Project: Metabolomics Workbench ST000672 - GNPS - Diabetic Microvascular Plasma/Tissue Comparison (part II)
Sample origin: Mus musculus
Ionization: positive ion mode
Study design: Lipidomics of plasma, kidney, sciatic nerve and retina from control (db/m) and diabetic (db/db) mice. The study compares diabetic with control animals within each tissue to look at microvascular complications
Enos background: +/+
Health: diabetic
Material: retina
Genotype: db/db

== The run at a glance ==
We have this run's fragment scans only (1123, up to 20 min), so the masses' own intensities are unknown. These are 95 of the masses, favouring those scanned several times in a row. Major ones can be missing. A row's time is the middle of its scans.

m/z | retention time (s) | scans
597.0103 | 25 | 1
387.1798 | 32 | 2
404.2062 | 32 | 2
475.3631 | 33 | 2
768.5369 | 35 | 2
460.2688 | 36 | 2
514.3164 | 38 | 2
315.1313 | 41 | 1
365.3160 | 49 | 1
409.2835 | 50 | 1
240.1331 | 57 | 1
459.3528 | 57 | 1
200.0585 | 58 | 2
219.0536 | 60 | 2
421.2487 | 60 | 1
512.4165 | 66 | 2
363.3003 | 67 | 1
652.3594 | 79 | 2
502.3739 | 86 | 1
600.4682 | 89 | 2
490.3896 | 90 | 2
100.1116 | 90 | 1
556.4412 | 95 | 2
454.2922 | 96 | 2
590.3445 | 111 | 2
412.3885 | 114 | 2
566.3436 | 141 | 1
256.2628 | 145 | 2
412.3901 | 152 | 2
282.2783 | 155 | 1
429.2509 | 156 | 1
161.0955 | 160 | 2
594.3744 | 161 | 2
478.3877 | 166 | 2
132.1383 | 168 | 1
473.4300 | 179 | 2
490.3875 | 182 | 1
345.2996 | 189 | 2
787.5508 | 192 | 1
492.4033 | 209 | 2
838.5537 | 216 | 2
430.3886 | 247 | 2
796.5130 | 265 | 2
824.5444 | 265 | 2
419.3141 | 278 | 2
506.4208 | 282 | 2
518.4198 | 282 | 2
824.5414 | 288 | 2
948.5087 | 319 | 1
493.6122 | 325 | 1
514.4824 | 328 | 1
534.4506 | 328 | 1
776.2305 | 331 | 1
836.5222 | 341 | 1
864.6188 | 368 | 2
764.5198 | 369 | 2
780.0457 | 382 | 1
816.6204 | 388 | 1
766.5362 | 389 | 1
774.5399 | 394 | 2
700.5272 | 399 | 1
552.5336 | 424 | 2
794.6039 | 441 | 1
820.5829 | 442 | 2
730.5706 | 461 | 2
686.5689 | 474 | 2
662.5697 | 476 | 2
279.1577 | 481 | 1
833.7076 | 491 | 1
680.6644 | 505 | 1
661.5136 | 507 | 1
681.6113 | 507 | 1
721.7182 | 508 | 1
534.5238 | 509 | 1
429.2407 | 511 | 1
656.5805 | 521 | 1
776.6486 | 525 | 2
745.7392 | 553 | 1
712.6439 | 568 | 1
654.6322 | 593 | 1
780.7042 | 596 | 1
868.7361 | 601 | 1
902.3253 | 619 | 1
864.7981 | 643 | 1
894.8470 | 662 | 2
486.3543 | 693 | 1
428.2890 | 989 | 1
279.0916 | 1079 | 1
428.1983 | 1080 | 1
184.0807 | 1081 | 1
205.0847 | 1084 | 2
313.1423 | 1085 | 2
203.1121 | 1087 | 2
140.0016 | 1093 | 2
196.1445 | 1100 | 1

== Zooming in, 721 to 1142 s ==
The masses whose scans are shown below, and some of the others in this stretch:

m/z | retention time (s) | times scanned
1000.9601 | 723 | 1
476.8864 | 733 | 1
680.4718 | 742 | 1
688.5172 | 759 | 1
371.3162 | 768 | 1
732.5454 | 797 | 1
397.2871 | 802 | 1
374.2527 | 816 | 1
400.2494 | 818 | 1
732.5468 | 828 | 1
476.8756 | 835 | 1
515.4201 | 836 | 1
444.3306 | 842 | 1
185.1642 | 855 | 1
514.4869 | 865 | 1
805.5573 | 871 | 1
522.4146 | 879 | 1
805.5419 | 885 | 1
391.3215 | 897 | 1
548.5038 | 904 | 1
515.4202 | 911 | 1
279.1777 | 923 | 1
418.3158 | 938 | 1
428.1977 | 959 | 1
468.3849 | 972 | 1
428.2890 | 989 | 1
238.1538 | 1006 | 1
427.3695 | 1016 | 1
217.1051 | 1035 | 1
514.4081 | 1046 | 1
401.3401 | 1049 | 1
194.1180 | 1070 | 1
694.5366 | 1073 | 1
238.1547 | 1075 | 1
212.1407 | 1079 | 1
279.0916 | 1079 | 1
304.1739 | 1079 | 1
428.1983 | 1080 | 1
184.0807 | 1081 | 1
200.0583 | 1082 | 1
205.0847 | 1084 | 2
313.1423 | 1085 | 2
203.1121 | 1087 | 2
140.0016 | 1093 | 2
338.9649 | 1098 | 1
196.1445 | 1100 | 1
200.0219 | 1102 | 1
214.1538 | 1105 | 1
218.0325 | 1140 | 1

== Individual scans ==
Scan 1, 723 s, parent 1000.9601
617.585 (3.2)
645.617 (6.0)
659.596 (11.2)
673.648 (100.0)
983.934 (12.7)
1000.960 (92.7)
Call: Ion formula probably C65H126NO5+.
Annotated peaks: m/z 1000.960 C65H126NO5+ (precursor) | m/z 983.934 C65H123O5+ loss of NH3 | m/z 673.648 C45H85O3+ | m/z 659.596 C43H79O4+ | m/z 645.617 C43H81O3+

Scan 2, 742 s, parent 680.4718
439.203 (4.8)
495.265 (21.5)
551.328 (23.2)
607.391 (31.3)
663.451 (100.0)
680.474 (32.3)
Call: Likely Tris(2,4-di-tert-butylphenyl)phosphate, CC(C)(C)c1ccc(OP(=O)(Oc2ccc(C(C)(C)C)cc2C(C)(C)C)Oc2ccc(C(C)(C)C)cc2C(C)(C)C)c(C(C)(C)C)c1 or a close isomer (C42H63O4P, [M+NH4]+). Estimated probability 0.78. Class: Organic phosphoric acids and derivatives.
Annotated peaks: m/z 680.474 C42H67NO4P+ (precursor) | m/z 663.451 C42H64O4P+ loss of NH3 | m/z 607.391 C38H56O4P+ loss of C4H11N | m/z 551.328 C34H48O4P+ | m/z 495.265 C30H40O4P+ | m/z 439.203 C26H32O4P+
Candidates for C42H63O4P [M+NH4]+, with the chance of each: 0.36 Tris(2,4-di-tert-butylphenyl)phosphate, CC(C)(C)c1ccc(OP(=O)(Oc2ccc(C(C)(C)C)cc2C(C)(C)C)Oc2ccc(C(C)(C)C)cc2C(C)(C)C)c(C(C)(C)C)c1 | 0.04 tris(3,5-ditert-butylphenyl) phosphate, CC(C)(C)c1cc(OP(=O)(Oc2cc(C(C)(C)C)cc(C(C)(C)C)c2)Oc2cc(C(C)(C)C)cc(C(C)(C)C)c2)cc(C(C)(C)C)c1 | 0.60 something else

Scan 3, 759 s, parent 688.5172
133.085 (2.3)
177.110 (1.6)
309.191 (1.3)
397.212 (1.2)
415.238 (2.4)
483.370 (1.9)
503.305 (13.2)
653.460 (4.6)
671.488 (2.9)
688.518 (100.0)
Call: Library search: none. Formula: undetermined. Mass differences fit NH3 to 671.488.

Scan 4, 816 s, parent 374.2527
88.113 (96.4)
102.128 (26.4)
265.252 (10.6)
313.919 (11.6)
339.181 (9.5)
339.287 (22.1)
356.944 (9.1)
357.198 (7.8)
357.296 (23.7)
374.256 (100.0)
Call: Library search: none. Formula: undetermined. By mass alone: 102.128 C6H16N+, 88.113 C5H14N+.

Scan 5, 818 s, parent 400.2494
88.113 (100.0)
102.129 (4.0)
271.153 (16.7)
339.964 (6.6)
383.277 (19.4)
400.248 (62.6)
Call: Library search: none. Tentative formulas, best first: C21H38NO4S+ 0.19. By mass alone: 88.113 C5H14N+.

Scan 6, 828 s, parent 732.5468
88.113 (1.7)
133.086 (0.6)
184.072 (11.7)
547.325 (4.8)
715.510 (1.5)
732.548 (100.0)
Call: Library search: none. Tentative formulas, best first: C40H79NO8P+ 0.13. By mass alone: 133.086 C6H13O3+.

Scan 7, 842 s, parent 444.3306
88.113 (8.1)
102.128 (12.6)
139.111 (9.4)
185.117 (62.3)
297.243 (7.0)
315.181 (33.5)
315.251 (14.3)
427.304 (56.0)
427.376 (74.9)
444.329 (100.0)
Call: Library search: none. Formula: undetermined. Mass differences fit NH3 to 427.304. By mass alone: 102.128 C6H16N+, 88.113 C5H14N+.

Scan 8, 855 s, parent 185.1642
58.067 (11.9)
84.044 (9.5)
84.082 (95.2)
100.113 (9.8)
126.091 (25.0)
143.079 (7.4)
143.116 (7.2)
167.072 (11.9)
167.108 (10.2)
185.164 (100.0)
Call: Ion formula probably C10H21N2O+. Estimated probability 0.89.
Annotated peaks: m/z 185.164 C10H21N2O+ (precursor) | m/z 126.091 C7H12NO+ loss of C3H9N | m/z 84.082 C5H10N+ | m/z 84.044 C4H6NO+

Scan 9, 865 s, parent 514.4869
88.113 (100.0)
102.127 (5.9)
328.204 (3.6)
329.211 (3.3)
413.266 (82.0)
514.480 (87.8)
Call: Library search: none. Formula: undetermined. By mass alone: 102.127 C6H16N+, 88.113 C5H14N+.

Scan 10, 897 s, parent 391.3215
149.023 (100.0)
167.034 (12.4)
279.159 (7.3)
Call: Likely formula C25H42O3 ([M+H]+, ion C25H43O3+).

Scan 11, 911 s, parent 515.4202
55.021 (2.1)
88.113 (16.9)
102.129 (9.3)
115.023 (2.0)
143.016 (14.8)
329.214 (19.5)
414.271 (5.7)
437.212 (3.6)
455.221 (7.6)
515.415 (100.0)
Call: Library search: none. Formula: undetermined. By mass alone: 102.129 C6H16N+, 88.113 C5H14N+.

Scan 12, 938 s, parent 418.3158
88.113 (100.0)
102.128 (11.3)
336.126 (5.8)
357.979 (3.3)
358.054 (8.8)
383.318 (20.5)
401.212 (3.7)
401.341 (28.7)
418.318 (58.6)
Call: Ion formula probably C22H44NO6+. Another ion of the same compound would help confirm this.

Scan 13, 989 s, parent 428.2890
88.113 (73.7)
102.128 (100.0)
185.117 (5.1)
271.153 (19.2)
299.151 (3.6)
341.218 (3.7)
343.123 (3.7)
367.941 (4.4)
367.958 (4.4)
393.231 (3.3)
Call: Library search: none. Formula: undetermined. By mass alone: 102.128 C6H16N+, 88.113 C5H14N+.

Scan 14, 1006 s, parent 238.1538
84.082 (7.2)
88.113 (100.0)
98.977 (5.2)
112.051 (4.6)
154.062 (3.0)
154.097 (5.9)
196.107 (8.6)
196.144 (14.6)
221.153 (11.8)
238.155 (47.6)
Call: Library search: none. Tentative formulas, best first: C12H20N3O2+ 0.50. Assuming C12H20N3O2+: assigned product ions: 196.144 C10H18N3O+, 196.107 C9H14N3O2+, 154.097 C7H12N3O+, 112.051 C4H6N3O+, 88.113 C5H14N+. Mass differences fit C2H2O to 196.144.

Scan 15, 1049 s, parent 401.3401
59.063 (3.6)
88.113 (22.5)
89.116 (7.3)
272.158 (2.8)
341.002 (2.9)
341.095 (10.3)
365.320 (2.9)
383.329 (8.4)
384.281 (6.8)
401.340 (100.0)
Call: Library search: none. Formula: undetermined. Mass differences fit H2O to 383.329, 2 H2O to 365.320. By mass alone: 88.113 C5H14N+.

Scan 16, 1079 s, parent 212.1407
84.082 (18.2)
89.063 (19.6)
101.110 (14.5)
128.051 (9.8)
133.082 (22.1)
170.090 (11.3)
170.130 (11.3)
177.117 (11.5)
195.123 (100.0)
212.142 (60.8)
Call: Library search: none. Formula: undetermined. Mass differences fit C2H2O to 170.130. By mass alone: 84.082 C5H10N+.

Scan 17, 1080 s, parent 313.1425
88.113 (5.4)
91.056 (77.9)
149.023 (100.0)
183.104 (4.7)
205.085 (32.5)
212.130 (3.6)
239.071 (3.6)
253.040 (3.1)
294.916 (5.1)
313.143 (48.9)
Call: Ion formula probably C19H21O4+. The call may need more than this one scan. Estimated probability 0.63.
Annotated peaks: m/z 313.143 C19H21O4+ (precursor) | m/z 205.085 C12H13O3+ | m/z 149.023 C8H5O3+
Candidates for C19H20O4 [M+H]+, with the chance of each: 0.48 Benzyl butyl phthalate, CCCCOC(=O)c1ccccc1C(=O)OCc1ccccc1 | 0.52 something else

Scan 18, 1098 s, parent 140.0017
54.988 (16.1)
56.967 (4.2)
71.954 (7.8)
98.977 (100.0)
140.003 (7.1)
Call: Likely inorganic or metal-containing ion. Estimated probability 0.80.

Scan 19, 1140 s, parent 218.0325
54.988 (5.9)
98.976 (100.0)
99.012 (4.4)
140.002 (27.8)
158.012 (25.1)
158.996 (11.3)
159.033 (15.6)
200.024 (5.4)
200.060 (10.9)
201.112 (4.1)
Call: Probably not a sample metabolite as such: calcium adduct ion, CaC6H12NO5+. Estimated probability 0.62.

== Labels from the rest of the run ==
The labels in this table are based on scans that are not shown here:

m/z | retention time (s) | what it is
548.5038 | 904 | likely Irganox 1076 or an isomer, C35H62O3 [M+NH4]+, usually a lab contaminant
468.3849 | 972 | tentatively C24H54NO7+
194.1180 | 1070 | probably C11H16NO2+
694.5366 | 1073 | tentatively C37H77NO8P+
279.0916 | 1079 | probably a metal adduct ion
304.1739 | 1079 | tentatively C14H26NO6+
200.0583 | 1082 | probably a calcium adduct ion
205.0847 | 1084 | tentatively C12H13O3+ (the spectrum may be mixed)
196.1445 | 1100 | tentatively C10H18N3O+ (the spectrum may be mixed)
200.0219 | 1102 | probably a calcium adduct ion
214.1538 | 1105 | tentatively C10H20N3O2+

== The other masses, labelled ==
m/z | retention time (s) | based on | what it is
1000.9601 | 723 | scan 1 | tentatively C65H126NO5+
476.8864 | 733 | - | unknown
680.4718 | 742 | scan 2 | likely Tris(2,4-di-tert-butylphenyl)phosphate or an isomer, C42H63O4P [M+NH4]+, usually a lab contaminant
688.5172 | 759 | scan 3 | unknown
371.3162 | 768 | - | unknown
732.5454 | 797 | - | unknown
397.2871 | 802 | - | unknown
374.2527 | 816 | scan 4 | unknown
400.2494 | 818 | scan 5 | unknown
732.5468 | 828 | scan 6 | unknown
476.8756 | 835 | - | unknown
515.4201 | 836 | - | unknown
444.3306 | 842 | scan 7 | unknown
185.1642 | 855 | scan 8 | tentatively C10H21N2O+
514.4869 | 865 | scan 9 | unknown
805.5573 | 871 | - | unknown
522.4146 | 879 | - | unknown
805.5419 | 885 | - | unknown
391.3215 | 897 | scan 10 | probably C25H42O3 [M+H]+
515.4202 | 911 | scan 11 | unknown
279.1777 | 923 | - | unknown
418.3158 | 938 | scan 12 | tentatively C22H44NO6+
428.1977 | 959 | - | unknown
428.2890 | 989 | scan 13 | unknown
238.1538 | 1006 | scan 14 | unknown
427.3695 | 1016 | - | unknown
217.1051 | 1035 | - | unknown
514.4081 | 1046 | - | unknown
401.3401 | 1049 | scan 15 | unknown
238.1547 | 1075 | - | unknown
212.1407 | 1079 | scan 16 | unknown
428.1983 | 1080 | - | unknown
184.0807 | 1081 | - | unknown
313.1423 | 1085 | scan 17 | tentatively C19H21O4+
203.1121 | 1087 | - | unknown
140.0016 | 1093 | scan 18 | probably an inorganic or metal-containing ion
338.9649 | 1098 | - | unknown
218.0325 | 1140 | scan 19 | probably a calcium adduct ion